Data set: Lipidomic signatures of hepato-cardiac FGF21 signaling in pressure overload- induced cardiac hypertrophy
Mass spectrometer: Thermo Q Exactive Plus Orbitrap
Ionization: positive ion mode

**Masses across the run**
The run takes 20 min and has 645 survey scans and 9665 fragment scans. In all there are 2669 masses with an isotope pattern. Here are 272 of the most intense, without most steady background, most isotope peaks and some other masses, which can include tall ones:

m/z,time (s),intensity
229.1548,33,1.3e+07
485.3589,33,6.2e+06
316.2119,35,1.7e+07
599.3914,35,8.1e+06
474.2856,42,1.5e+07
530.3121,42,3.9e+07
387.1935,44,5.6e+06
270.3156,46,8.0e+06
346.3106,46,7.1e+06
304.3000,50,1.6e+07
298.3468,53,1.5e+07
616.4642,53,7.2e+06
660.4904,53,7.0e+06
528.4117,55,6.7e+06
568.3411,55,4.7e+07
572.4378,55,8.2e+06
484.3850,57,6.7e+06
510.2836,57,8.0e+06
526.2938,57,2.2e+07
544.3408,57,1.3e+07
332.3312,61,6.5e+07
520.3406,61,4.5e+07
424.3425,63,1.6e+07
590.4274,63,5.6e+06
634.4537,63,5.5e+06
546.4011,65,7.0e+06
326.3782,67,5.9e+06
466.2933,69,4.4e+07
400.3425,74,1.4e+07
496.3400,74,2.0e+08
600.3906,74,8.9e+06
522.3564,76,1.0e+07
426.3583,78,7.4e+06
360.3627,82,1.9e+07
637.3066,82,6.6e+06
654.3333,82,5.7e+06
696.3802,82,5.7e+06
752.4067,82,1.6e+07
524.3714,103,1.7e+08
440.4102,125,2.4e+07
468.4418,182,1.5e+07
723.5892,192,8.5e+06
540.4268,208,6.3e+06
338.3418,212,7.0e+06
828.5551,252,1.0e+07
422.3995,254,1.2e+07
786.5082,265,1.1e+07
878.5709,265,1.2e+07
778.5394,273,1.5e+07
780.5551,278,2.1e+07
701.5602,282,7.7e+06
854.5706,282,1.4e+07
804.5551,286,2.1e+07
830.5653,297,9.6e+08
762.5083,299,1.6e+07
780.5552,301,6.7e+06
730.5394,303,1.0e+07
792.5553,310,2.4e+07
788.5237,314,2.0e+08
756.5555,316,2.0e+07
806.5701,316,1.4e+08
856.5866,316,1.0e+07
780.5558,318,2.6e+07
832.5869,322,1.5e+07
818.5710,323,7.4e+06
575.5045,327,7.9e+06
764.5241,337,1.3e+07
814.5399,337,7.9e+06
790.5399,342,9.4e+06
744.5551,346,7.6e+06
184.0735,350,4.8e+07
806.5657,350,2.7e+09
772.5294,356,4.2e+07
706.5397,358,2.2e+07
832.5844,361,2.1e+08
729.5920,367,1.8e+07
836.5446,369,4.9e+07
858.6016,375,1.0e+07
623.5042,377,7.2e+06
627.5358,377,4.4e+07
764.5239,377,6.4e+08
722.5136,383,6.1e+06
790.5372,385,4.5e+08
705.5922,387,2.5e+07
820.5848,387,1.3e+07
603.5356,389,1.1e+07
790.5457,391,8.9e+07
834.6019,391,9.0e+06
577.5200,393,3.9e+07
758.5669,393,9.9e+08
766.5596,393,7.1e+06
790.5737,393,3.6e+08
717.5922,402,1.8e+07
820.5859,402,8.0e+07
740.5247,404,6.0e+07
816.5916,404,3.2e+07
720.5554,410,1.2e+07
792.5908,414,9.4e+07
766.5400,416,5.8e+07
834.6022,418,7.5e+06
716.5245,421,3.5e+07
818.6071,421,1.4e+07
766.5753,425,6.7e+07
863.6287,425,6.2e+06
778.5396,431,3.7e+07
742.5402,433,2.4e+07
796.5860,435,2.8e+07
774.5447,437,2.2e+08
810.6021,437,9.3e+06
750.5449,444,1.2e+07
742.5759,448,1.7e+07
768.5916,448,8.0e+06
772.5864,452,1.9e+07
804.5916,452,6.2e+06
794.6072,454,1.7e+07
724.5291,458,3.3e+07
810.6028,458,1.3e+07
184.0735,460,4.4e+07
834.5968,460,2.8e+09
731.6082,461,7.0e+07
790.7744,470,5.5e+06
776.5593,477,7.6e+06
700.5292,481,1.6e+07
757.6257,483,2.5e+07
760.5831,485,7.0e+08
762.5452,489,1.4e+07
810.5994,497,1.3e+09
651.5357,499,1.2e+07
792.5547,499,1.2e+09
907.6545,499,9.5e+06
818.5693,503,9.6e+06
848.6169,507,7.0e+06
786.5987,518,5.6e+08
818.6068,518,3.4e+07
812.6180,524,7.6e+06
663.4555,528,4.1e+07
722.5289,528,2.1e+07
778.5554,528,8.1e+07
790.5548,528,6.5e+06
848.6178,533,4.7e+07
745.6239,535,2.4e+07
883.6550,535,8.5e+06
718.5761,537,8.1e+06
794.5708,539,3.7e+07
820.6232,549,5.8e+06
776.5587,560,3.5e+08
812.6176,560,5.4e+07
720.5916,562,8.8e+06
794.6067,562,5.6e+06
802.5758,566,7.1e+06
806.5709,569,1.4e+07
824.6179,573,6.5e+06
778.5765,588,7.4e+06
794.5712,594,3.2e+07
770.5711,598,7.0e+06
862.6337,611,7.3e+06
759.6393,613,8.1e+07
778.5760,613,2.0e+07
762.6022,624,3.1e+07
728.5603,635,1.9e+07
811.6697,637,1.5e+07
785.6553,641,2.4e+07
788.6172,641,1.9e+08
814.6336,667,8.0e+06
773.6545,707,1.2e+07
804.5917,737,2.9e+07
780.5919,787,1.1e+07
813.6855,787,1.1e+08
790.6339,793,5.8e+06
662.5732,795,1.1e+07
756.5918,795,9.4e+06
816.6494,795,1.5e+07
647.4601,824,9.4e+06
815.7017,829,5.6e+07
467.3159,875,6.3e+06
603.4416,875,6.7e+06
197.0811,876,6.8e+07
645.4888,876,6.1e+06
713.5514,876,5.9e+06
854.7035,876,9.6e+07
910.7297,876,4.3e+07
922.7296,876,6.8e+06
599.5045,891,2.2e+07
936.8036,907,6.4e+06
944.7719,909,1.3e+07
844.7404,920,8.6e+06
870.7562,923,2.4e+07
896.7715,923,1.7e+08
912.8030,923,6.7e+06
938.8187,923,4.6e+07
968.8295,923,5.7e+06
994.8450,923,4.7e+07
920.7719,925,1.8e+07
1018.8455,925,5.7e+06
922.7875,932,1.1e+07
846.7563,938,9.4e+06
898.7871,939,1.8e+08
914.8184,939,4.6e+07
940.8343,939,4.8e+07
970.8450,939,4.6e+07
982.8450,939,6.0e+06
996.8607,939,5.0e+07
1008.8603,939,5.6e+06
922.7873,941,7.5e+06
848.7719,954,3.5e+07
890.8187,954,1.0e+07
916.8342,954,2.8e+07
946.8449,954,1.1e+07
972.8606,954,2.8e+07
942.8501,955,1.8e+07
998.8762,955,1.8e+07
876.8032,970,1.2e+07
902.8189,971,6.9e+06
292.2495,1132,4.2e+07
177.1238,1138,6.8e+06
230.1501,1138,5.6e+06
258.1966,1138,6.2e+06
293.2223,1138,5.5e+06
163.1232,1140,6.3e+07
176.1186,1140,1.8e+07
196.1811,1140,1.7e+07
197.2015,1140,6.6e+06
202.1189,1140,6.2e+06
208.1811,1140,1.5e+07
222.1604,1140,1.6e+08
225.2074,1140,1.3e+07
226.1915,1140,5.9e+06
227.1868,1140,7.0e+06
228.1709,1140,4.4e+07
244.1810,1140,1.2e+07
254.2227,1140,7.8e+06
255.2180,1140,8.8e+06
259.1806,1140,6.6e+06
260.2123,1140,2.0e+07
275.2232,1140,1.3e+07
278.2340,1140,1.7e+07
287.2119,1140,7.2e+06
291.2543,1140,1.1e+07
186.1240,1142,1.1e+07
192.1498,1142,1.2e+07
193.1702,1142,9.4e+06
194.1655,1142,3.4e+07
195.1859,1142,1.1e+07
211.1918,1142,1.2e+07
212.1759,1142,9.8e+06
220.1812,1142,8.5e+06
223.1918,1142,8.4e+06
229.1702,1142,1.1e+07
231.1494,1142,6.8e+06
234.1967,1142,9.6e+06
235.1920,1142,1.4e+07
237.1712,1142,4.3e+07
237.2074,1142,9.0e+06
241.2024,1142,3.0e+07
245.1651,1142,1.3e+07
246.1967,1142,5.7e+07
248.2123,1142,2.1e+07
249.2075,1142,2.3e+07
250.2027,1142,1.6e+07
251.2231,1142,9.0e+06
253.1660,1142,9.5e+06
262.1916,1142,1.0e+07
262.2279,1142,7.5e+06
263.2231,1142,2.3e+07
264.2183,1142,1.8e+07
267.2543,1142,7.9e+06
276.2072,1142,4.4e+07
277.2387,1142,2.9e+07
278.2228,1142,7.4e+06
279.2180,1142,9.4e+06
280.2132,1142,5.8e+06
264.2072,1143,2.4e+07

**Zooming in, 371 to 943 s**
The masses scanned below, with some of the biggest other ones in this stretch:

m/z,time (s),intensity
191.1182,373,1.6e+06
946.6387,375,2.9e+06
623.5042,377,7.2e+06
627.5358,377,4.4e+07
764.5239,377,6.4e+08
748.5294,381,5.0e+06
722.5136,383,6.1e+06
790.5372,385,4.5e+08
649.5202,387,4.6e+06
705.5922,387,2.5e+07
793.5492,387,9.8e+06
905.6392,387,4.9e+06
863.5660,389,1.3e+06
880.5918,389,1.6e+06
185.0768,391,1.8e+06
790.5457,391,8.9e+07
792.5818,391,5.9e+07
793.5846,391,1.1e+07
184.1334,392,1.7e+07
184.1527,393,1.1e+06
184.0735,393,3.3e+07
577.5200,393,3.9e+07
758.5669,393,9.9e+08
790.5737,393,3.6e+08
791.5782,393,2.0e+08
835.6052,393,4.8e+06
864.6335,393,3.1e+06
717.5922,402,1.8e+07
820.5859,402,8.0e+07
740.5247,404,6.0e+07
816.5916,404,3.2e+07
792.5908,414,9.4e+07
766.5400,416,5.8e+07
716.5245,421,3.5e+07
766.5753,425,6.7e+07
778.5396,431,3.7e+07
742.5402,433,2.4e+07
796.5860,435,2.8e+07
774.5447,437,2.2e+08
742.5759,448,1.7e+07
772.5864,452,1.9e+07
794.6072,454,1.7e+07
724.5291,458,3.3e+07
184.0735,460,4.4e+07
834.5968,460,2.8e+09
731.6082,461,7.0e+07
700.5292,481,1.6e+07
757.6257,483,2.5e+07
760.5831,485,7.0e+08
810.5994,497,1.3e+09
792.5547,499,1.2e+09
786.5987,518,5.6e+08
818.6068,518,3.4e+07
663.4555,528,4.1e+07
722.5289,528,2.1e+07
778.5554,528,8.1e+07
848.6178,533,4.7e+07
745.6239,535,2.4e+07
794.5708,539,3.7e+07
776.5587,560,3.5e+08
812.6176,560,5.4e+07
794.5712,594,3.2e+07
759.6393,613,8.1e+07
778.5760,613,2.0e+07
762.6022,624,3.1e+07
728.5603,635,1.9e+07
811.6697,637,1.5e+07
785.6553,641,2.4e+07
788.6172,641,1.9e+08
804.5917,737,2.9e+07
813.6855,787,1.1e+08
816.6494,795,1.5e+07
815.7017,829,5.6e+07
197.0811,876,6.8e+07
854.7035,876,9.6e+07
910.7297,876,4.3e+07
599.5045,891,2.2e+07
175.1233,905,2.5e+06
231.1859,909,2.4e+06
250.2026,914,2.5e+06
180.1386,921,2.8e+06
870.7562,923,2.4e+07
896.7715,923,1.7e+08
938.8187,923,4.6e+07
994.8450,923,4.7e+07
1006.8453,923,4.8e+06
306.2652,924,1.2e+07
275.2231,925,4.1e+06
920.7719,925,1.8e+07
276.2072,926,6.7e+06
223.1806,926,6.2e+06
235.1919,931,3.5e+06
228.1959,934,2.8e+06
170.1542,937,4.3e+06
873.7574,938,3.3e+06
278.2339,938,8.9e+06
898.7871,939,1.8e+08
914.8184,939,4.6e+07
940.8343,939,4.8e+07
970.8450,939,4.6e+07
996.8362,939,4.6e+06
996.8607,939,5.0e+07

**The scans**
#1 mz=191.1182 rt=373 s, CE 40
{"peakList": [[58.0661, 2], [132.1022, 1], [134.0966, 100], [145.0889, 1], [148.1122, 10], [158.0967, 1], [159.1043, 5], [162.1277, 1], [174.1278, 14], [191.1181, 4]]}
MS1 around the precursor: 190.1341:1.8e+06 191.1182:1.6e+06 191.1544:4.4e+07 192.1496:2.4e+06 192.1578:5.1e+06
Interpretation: Best ion formula, uncertain: C11H15N2O+. Estimated probability 0.73. The spectrum may be mixed.
Peak formulas, by exact mass: 148.1122 C10H14N+ (loss of HNCO); 191.1181 precursor

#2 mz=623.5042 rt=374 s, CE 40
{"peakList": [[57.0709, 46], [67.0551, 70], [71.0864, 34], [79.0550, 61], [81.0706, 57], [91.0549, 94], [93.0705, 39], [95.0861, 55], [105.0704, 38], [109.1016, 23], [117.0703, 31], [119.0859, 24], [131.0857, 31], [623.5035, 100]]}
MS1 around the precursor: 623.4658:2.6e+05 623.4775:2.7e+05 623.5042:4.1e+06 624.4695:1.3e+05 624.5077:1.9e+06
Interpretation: Best ion formula, uncertain: C41H67O4+.
Peak formulas, by exact mass: 57.0709 C4H9+; 67.0551 C5H7+; 71.0864 C5H11+; 79.0550 C6H7+; 81.0706 C6H9+; 91.0549 C7H7+; 93.0705 C7H9+; 95.0861 C7H11+; 105.0704 C8H9+; 109.1016 C8H13+; 117.0703 C9H9+; 119.0859 C9H11+; 131.0857 C10H11+; 623.5035 precursor

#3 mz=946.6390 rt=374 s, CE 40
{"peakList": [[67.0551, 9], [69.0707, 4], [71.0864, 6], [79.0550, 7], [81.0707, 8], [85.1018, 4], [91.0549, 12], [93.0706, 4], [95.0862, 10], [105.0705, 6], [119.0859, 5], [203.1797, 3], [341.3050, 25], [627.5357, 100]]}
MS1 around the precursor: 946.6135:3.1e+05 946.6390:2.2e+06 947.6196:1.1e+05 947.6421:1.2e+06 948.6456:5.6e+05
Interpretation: Fragments with one fitting formula: 105.0705 C8H9+, 95.0862 C7H11+, 91.0549 C7H7+, 81.0707 C6H9+, 79.0550 C6H7+, 71.0864 C5H11+, 67.0551 C5H7+.

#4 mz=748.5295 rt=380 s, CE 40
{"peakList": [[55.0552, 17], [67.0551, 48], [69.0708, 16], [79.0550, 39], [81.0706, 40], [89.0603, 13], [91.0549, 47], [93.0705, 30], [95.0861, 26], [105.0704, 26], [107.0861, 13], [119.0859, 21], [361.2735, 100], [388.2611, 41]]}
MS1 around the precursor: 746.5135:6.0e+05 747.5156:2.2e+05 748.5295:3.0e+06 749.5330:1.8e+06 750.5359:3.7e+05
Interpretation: The ion is C43H75NO7P+. Estimated probability 0.99. Likely class: Glycerophospholipids.
Peak formulas, by exact mass: 55.0552 C4H7+; 67.0551 C5H7+; 69.0708 C5H9+; 79.0550 C6H7+; 81.0706 C6H9+; 91.0549 C7H7+; 93.0705 C7H9+; 95.0861 C7H11+; 105.0704 C8H9+; 107.0861 C8H11+; 119.0859 C9H11+

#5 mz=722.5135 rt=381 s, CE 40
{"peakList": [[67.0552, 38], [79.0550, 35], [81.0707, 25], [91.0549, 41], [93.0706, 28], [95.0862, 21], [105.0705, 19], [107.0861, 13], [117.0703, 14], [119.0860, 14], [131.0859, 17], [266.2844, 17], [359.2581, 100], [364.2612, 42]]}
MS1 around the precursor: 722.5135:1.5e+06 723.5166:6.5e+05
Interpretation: The ion is C41H73NO7P+. Estimated probability 1.00. Likely class: Glycerophospholipids.
Peak formulas, by exact mass: 67.0552 C5H7+; 79.0550 C6H7+; 81.0707 C6H9+; 91.0549 C7H7+; 93.0706 C7H9+; 95.0862 C7H11+; 105.0705 C8H9+; 107.0861 C8H11+; 117.0703 C9H9+; 119.0860 C9H11+; 131.0859 C10H11+; 364.2612 C22H36O4+•

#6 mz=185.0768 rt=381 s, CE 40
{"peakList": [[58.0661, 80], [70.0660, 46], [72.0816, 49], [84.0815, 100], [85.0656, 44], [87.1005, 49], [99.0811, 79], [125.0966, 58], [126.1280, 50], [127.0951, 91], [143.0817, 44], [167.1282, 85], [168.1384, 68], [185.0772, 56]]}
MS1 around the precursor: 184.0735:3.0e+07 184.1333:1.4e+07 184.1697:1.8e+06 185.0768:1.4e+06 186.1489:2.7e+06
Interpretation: Best ion formula, uncertain: C5H15NO4P+. What was isolated is the M+1 isotope of that ion. The spectrum may be mixed.

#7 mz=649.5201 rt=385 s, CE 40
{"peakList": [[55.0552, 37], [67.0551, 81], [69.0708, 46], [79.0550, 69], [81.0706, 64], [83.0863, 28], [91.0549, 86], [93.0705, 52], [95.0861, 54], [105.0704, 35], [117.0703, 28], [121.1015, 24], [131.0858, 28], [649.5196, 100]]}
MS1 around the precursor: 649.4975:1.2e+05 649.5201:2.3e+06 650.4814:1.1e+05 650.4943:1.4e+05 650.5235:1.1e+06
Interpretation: Likely formula C43H70O5 ([M+H-H2O]+, ion C43H69O4+). Estimated probability 0.88. Likely class: Glycerolipids.
Peak formulas, by exact mass: 55.0552 C4H7+; 67.0551 C5H7+; 69.0708 C5H9+; 79.0550 C6H7+; 81.0706 C6H9+; 83.0863 C6H11+; 91.0549 C7H7+; 93.0705 C7H9+; 95.0861 C7H11+; 105.0704 C8H9+; 117.0703 C9H9+; 121.1015 C9H13+; 131.0858 C10H11+; 649.5196 precursor

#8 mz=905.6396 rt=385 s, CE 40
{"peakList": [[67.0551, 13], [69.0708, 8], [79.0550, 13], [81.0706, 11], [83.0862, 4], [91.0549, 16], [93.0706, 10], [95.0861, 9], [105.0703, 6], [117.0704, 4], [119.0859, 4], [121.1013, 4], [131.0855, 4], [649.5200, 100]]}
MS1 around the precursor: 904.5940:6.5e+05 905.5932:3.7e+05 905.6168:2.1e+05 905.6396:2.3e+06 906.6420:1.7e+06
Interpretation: Best ion formula, uncertain: C51H90N2O9P+. Estimated probability 0.59.
Possible structures for C51H86NO9P [M+NH4]+ (probability): CCC=CCC=CCC=CCC=CCC=CCC=CCCC(=O)OC(COC(=O)CCCCCCCCCC=CCCCCCC)COP(=O)(O)OCCNC(=O)CCCCC, p=0.16; CCC=CCC=CCC=CCC=CCC=CCC=CCCC(=O)OCC(COP(=O)(O)OCCNC(=O)CCCCC)OC(=O)CCCCCCCCCC=CCCCCCC, p=0.14; not listed, p=0.70
Peak formulas, by exact mass: 67.0551 C5H7+; 69.0708 C5H9+; 79.0550 C6H7+; 81.0706 C6H9+; 83.0862 C6H11+; 91.0549 C7H7+; 93.0706 C7H9+; 95.0861 C7H11+; 105.0703 C8H9+; 117.0704 C9H9+; 131.0855 C10H11+

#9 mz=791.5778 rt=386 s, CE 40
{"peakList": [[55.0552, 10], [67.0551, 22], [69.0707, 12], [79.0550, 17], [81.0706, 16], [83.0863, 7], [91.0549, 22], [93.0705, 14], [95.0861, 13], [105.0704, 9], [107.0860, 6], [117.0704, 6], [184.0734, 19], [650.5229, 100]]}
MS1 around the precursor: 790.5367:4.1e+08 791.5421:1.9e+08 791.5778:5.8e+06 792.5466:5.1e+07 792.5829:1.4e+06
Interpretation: Probably PC O-38:7, C46H80NO7P, as [M+H]+. What was isolated is the M+1 isotope of that ion. Estimated probability 0.88. The spectrum may be mixed.

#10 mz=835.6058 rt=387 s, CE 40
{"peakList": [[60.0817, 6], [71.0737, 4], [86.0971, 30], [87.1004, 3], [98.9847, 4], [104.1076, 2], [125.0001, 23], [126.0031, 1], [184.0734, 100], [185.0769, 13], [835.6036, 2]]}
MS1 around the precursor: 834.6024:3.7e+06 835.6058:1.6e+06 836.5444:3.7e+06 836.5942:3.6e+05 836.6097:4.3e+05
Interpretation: [M+H]+ of PC 40:6, C48H84NO8P. What was isolated is the M+1 isotope of that ion. Estimated probability 0.90.

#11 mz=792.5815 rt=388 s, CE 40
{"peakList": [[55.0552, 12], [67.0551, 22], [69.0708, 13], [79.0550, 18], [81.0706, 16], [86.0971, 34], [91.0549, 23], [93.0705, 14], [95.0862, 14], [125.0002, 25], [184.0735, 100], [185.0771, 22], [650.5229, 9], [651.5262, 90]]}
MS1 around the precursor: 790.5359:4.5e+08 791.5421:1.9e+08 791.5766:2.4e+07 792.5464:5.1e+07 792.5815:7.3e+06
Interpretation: Fragments with one fitting formula: 95.0862 C7H11+, 93.0705 C7H9+, 91.0549 C7H7+, 86.0971 C5H12N+, 81.0706 C6H9+, 79.0550 C6H7+, 69.0708 C5H9+, 67.0551 C5H7+, 55.0552 C4H7+. The spectrum may be mixed.

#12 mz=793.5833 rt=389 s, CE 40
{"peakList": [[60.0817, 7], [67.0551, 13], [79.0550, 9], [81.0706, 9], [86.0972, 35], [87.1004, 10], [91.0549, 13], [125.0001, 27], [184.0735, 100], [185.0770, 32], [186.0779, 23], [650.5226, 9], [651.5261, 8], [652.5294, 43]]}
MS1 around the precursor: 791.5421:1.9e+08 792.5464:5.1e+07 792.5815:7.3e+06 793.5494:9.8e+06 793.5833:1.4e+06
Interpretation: Best ion formula, uncertain: C45H82N2O7P+. This ion alone may not settle the call. Estimated probability 0.73. The spectrum may be mixed.
Peak formulas, by exact mass: 60.0817 C3H10N+; 67.0551 C5H7+; 79.0550 C6H7+; 81.0706 C6H9+; 86.0972 C5H12N+; 91.0549 C7H7+; 125.0001 C2H6O4P+; 184.0735 C5H15NO4P+; 652.5294 C35H75NO7P+

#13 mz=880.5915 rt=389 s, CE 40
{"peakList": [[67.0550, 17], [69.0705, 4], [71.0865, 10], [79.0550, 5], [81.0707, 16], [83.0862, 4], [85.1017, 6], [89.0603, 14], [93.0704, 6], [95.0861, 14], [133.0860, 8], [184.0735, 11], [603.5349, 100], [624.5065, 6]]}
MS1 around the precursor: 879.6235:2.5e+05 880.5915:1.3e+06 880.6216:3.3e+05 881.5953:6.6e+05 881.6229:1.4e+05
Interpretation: Best ion formula, uncertain: C45H87NO13P+.

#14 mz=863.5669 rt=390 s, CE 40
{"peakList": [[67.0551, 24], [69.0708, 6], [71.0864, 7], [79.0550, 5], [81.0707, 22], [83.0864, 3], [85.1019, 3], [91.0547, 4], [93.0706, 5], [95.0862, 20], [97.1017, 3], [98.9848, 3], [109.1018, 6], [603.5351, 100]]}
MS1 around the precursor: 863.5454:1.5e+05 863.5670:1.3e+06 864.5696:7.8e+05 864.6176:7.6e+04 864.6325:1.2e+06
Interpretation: The ion is C45H84O13P+.

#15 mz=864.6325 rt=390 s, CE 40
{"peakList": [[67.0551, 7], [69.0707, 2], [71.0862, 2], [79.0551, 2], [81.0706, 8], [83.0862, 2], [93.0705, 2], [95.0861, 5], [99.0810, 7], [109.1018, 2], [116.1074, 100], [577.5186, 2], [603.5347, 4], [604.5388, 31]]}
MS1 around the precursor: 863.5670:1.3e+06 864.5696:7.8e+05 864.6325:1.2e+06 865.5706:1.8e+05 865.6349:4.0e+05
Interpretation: Fragments with one fitting formula: 99.0810 C6H11O+, 95.0861 C7H11+, 81.0706 C6H9+, 67.0551 C5H7+.

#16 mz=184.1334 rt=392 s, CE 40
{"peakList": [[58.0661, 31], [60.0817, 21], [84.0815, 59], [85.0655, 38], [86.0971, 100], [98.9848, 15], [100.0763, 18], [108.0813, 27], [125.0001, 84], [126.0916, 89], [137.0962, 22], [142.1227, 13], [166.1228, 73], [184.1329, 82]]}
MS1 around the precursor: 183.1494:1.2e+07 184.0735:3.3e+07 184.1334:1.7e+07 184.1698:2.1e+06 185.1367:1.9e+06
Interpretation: Likely formula C10H17NO2 ([M+H]+, ion C10H18NO2+). Estimated probability 0.77. The spectrum may be mixed.
Peak formulas, by exact mass: 58.0661 C3H8N+; 60.0817 C3H10N+; 84.0815 C5H10N+; 85.0655 C5H9O+ (loss of C5H9NO); 86.0971 C5H12N+ (loss of C5H6O2); 100.0763 C5H10NO+ (loss of C5H8O); 108.0813 C7H10N+ (loss of C3H8O2); 126.0916 C7H12NO+ (loss of C3H6O); 137.0962 C9H13O+ (loss of CH5NO); 142.1227 C8H16NO+ (loss of C2H2O); 166.1228 C10H16NO+ (loss of H2O); 184.1329 precursor

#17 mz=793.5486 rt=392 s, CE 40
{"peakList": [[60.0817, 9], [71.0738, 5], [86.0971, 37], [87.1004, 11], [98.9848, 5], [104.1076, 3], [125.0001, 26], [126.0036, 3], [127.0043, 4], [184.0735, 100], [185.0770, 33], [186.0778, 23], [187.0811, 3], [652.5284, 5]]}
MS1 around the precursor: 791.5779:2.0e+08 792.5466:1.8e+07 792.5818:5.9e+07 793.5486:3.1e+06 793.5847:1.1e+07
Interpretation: Best ion formula, uncertain: C44H78N2O8P+. This ion alone may not settle the call. Estimated probability 0.57. The spectrum may be mixed.
Peak formulas, by exact mass: 60.0817 C3H10N+; 86.0971 C5H12N+; 98.9848 H4O4P+; 125.0001 C2H6O4P+; 184.0735 C5H15NO4P+

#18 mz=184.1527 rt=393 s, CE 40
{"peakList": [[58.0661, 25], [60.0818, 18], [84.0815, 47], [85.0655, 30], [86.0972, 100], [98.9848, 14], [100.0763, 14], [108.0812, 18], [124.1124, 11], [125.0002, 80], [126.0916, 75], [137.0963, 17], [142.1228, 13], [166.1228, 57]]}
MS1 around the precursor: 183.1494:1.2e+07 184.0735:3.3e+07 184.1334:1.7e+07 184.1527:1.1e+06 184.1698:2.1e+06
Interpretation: Best ion formula, uncertain: C10H19N2O+. What was isolated is the M+1 isotope of that ion. Estimated probability 0.86. The spectrum may be mixed.

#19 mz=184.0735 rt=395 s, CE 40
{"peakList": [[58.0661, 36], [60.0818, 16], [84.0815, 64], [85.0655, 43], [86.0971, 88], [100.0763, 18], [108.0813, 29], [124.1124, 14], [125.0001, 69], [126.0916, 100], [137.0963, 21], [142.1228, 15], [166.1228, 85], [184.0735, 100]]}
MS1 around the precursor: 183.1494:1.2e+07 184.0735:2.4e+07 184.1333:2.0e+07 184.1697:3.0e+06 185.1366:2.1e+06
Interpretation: Best ion formula, uncertain: C5H15NO4P+. May be an in-source fragment. Estimated probability 0.82. The spectrum may be mixed.
Peak formulas, by exact mass: 58.0661 C3H8N+; 60.0818 C3H10N+; 84.0815 C5H10N+; 85.0655 C5H9O+; 86.0971 C5H12N+ (loss of H3PO4); 100.0763 C5H10NO+; 125.0001 C2H6O4P+ (loss of C3H9N); 184.0735 precursor

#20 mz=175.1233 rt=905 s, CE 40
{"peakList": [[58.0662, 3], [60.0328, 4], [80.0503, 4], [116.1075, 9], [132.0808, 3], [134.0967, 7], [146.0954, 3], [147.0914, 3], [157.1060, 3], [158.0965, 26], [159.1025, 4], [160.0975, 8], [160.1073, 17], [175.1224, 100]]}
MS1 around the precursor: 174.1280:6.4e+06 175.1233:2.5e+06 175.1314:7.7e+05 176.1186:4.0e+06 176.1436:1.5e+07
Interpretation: Losses from the precursor: NH3 to 158.0965, C2H4 to 147.0914. Fragments with one fitting formula: 132.0808 C9H10N+, 80.0503 C5H6N+, 58.0662 C3H8N+.

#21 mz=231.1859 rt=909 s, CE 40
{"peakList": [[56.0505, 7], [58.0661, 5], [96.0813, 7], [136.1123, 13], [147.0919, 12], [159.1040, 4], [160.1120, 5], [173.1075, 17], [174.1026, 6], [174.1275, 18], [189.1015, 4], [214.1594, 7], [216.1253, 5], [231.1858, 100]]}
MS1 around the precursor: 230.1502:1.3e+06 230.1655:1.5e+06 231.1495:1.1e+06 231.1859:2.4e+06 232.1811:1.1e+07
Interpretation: Losses from the precursor: NH3 to 214.1594. Fragments with one fitting formula: 173.1075 C11H13N2+, 147.0919 C9H11N2+, 136.1123 C9H14N+, 96.0813 C6H10N+, 58.0661 C3H8N+, 56.0505 C3H6N+.

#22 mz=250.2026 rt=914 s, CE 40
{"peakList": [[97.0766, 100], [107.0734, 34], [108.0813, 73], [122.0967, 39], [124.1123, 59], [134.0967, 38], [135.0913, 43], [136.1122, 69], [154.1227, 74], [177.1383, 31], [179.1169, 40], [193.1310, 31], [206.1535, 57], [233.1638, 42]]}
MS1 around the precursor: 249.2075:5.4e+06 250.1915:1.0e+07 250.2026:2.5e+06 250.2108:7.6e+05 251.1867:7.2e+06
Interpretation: Candidate ion formulas, none certain: C13H24N5+ 0.17. Fragments with one fitting formula: 97.0766 C5H9N2+. The spectrum may be mixed.

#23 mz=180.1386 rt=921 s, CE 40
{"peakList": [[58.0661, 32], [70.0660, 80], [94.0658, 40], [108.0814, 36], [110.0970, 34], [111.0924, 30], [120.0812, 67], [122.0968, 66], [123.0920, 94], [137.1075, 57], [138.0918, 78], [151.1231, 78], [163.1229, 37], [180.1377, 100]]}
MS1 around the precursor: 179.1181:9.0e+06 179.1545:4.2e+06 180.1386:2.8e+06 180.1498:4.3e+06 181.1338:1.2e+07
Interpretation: Best ion formula, uncertain: C11H18NO+. Estimated probability 0.52. The spectrum may be mixed.
Peak formulas, by exact mass: 58.0661 C3H8N+; 70.0660 C4H8N+; 94.0658 C6H8N+ (loss of C5H10O); 108.0814 C7H10N+ (loss of C4H8O); 110.0970 C7H12N+ (loss of C4H6O); 138.0918 C8H12NO+ (loss of C3H6); 180.1377 precursor

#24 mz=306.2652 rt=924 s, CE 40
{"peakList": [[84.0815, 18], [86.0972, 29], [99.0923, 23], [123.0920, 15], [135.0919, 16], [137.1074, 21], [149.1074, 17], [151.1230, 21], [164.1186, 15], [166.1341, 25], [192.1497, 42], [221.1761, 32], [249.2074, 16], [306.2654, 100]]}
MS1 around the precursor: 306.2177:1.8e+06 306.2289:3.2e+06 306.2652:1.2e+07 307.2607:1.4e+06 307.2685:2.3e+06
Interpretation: Fragments with one fitting formula: 166.1341 C9H16N3+, 164.1186 C9H14N3+, 137.1074 C8H13N2+, 123.0920 C7H11N2+, 99.0923 C5H11N2+, 86.0972 C5H12N+, 84.0815 C5H10N+.

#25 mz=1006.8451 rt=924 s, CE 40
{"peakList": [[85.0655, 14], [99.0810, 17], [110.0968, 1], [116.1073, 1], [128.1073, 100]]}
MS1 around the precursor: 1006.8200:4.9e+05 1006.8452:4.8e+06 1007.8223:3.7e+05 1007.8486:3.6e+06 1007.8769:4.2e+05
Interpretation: Fragments with one fitting formula: 99.0810 C6H11O+, 85.0655 C5H9O+.

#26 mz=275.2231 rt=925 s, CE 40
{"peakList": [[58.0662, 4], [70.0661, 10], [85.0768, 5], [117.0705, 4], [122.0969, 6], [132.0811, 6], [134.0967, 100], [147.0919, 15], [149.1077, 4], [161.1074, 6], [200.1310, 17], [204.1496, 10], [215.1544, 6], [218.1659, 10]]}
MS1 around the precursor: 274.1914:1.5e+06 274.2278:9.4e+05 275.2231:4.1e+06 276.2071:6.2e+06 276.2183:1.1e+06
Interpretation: Candidate ion formulas, none certain: C16H27N4+ 0.44. Fragments with one fitting formula: 147.0919 C9H11N2+, 132.0811 C9H10N+, 70.0661 C4H8N+.

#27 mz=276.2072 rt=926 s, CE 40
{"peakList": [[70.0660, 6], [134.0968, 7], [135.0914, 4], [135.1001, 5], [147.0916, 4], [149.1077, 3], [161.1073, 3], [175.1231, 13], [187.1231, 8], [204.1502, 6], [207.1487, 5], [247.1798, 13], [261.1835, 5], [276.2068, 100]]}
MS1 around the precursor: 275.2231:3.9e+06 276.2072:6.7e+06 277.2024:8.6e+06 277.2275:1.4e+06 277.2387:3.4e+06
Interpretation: Fragments with one fitting formula: 149.1077 C9H13N2+, 70.0660 C4H8N+.

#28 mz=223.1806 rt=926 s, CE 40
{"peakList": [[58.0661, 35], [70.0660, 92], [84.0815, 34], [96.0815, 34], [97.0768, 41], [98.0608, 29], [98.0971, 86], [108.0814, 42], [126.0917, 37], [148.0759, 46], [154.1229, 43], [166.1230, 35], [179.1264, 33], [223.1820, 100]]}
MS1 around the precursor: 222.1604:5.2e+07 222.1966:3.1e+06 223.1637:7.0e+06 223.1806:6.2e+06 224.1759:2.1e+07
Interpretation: Best ion formula, uncertain: C13H23N2O+. This ion alone may not settle the call. Estimated probability 0.87. The spectrum may be mixed.
Peak formulas, by exact mass: 58.0661 C3H8N+; 70.0660 C4H8N+; 84.0815 C5H10N+; 96.0815 C6H10N+; 97.0768 C5H9N2+; 98.0608 C5H8NO+; 98.0971 C6H12N+; 108.0814 C7H10N+; 126.0917 C7H12NO+ (loss of C6H11N); 154.1229 C9H16NO+ (loss of C4H7N); 166.1230 C10H16NO+ (loss of C3H7N); 223.1820 precursor

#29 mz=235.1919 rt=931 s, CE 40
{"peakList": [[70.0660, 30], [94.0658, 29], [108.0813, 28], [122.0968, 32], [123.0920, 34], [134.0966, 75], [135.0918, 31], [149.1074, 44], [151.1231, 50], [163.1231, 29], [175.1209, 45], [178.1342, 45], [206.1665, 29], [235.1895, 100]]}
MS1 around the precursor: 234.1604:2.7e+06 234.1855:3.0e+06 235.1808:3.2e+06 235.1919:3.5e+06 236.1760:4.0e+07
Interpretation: Fragments with one fitting formula: 151.1231 C9H15N2+, 123.0920 C7H11N2+, 108.0813 C7H10N+, 94.0658 C6H8N+, 70.0660 C4H8N+. The spectrum may be mixed.

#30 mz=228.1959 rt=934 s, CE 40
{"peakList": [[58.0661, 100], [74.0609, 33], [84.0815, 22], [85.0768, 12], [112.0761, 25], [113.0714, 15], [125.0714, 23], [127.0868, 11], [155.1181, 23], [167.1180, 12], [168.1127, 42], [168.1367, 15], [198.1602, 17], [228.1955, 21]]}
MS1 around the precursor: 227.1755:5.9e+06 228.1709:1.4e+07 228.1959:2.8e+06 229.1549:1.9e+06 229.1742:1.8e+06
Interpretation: Best ion formula, uncertain: C13H26NO2+. Estimated probability 0.58. The spectrum may be mixed.
Peak formulas, by exact mass: 58.0661 C3H8N+; 74.0609 C3H8NO+; 84.0815 C5H10N+; 112.0761 C6H10NO+; 228.1955 precursor

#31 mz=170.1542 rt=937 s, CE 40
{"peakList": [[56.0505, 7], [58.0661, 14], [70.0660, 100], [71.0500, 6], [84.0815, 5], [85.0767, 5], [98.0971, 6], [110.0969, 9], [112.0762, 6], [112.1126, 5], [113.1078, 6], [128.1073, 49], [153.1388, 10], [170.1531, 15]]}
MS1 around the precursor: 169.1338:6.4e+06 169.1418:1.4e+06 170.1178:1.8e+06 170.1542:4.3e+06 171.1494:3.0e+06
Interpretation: Likely formula C10H19NO ([M+H]+, ion C10H20NO+). Estimated probability 0.73.
Peak formulas, by exact mass: 56.0505 C3H6N+; 58.0661 C3H8N+; 70.0660 C4H8N+; 71.0500 C4H7O+ (loss of C6H13N); 84.0815 C5H10N+ (loss of C5H10O); 98.0971 C6H12N+ (loss of C4H8O); 110.0969 C7H12N+ (loss of C3H8O); 112.0762 C6H10NO+ (loss of C4H10); 112.1126 C7H14N+ (loss of C3H6O); 128.1073 C7H14NO+ (loss of C3H6); 170.1531 precursor

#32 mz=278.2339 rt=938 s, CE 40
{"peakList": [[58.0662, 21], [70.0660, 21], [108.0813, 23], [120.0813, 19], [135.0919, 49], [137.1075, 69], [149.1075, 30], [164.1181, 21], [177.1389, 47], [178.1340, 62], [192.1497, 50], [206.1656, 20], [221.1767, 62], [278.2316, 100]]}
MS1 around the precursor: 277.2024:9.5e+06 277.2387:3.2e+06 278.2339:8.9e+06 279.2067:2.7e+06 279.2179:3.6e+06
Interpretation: Fragments with one fitting formula: 149.1075 C9H13N2+, 137.1075 C8H13N2+, 70.0660 C4H8N+, 58.0662 C3H8N+.

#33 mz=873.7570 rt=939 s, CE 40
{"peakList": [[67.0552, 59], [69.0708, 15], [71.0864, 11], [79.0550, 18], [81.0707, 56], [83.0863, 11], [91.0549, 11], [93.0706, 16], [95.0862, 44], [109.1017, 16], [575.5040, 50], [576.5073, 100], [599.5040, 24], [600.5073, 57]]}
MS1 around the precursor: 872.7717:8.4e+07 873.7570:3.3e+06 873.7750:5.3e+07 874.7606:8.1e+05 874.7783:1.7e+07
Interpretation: Fragments with one fitting formula: 109.1017 C8H13+, 95.0862 C7H11+, 93.0706 C7H9+, 91.0549 C7H7+, 83.0863 C6H11+, 81.0707 C6H9+, 79.0550 C6H7+, 71.0864 C5H11+, 69.0708 C5H9+, 67.0552 C5H7+. The spectrum may be mixed.

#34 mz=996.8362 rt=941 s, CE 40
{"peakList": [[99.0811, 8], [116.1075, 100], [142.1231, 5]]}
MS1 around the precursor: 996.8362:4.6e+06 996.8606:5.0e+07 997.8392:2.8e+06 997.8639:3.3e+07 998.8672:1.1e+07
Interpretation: Best ion formula, uncertain: C66H110NO5+. This ion alone may not settle the call. Estimated probability 0.66. The spectrum may be mixed.
Peak formulas, by exact mass: 99.0811 C6H11O+; 116.1075 C6H14NO+; 142.1231 C8H16NO+

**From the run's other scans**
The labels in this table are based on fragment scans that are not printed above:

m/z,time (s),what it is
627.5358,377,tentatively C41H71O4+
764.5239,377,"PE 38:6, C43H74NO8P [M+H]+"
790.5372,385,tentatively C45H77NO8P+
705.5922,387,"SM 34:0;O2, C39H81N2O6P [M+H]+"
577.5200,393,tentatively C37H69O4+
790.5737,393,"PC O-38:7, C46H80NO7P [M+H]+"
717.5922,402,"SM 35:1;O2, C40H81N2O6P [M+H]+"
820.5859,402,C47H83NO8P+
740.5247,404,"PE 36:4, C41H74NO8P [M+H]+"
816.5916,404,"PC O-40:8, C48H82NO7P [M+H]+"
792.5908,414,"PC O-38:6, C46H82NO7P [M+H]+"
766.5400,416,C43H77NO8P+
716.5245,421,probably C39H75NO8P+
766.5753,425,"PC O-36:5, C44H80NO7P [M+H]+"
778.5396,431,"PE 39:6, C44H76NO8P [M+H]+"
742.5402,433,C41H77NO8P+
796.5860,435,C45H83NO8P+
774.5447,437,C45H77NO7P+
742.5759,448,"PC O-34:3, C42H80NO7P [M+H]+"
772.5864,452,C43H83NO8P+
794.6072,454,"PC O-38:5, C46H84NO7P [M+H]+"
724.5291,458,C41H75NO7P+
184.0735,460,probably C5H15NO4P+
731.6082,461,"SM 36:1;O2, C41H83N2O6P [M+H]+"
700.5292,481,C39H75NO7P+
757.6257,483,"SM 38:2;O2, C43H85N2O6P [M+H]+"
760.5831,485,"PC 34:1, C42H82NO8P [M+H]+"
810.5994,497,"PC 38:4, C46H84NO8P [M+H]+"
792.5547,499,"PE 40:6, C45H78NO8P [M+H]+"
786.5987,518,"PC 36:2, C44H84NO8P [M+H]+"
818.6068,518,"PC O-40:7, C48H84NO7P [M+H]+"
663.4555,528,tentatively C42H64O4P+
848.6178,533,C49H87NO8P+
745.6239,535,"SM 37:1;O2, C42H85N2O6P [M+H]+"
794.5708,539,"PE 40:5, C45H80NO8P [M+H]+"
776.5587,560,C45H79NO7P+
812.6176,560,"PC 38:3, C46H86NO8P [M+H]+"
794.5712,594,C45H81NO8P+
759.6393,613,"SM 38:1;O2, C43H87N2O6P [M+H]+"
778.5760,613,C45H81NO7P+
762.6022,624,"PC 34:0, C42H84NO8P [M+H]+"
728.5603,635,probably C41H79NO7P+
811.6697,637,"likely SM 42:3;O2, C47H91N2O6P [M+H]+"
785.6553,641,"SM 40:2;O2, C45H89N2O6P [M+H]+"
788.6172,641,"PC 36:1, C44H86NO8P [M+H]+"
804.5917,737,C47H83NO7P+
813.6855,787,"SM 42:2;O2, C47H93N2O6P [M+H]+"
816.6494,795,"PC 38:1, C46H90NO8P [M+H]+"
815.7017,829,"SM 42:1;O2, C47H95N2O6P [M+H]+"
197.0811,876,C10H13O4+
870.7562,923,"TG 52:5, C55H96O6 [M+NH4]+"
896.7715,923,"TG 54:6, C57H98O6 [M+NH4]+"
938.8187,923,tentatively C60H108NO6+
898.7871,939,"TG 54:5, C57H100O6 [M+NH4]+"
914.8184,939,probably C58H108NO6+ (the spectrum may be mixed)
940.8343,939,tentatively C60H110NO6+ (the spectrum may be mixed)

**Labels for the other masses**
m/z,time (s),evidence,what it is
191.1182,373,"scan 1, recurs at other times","tentatively C11H15N2O+ (the spectrum may be mixed) (perhaps background, or a peak's tail)"
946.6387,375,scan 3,unlabelled
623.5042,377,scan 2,tentatively C41H67O4+
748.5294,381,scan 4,C43H75NO7P+
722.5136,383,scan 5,C41H73NO7P+
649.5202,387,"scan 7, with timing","C43H69O4+, probably an in-source fragment of the molecule that gives 905.6392 (tentatively C51H90N2O9P+)"
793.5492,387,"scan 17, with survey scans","probably an isotope peak of 790.5372, and not the ion that its scan alone suggests"
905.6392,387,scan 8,tentatively C51H90N2O9P+
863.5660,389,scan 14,probably C45H84O13P+
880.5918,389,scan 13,tentatively C45H87NO13P+
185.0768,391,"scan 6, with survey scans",probably an isotope peak of 184.0735
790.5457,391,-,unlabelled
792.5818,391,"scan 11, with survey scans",probably an isotope peak of 790.5737
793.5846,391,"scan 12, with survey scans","probably an isotope peak of 790.5737, and not the ion that its scan alone suggests"
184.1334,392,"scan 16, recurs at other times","probably C10H17NO2 [M+H]+ (the spectrum may be mixed) (perhaps background, or a peak's tail)"
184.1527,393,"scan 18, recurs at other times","perhaps an isotope peak of C10H19N2O+ (perhaps background, or a peak's tail)"
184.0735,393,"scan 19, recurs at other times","tentatively C5H15NO4P+ (the spectrum may be mixed) (perhaps background, or a peak's tail)"
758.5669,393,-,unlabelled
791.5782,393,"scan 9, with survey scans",probably an isotope peak of 790.5737
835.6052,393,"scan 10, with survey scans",probably an isotope peak of 834.6019
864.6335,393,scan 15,unlabelled
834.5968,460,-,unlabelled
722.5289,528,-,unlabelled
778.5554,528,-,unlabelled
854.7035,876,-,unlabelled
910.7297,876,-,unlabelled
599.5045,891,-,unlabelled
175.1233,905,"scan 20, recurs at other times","unlabelled (perhaps background, or a peak's tail)"
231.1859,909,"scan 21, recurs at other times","unlabelled (perhaps background, or a peak's tail)"
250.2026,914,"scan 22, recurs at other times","unlabelled (perhaps background, or a peak's tail)"
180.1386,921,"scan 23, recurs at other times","tentatively C11H18NO+ (the spectrum may be mixed) (perhaps background, or a peak's tail)"
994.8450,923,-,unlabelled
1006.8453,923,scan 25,unlabelled
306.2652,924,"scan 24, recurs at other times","unlabelled (perhaps background, or a peak's tail)"
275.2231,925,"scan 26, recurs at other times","unlabelled (perhaps background, or a peak's tail)"
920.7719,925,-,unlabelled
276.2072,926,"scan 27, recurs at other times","unlabelled (perhaps background, or a peak's tail)"
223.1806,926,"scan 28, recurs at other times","tentatively C13H23N2O+ (the spectrum may be mixed) (perhaps background, or a peak's tail)"
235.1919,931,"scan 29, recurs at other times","unlabelled (perhaps background, or a peak's tail)"
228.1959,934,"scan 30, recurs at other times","tentatively C13H26NO2+ (the spectrum may be mixed) (perhaps background, or a peak's tail)"
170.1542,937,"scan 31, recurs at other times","probably C10H19NO [M+H]+ (perhaps background, or a peak's tail)"
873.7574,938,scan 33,unlabelled
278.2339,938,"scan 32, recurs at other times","unlabelled (perhaps background, or a peak's tail)"
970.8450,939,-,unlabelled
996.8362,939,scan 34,tentatively C66H110NO5+ (the spectrum may be mixed)
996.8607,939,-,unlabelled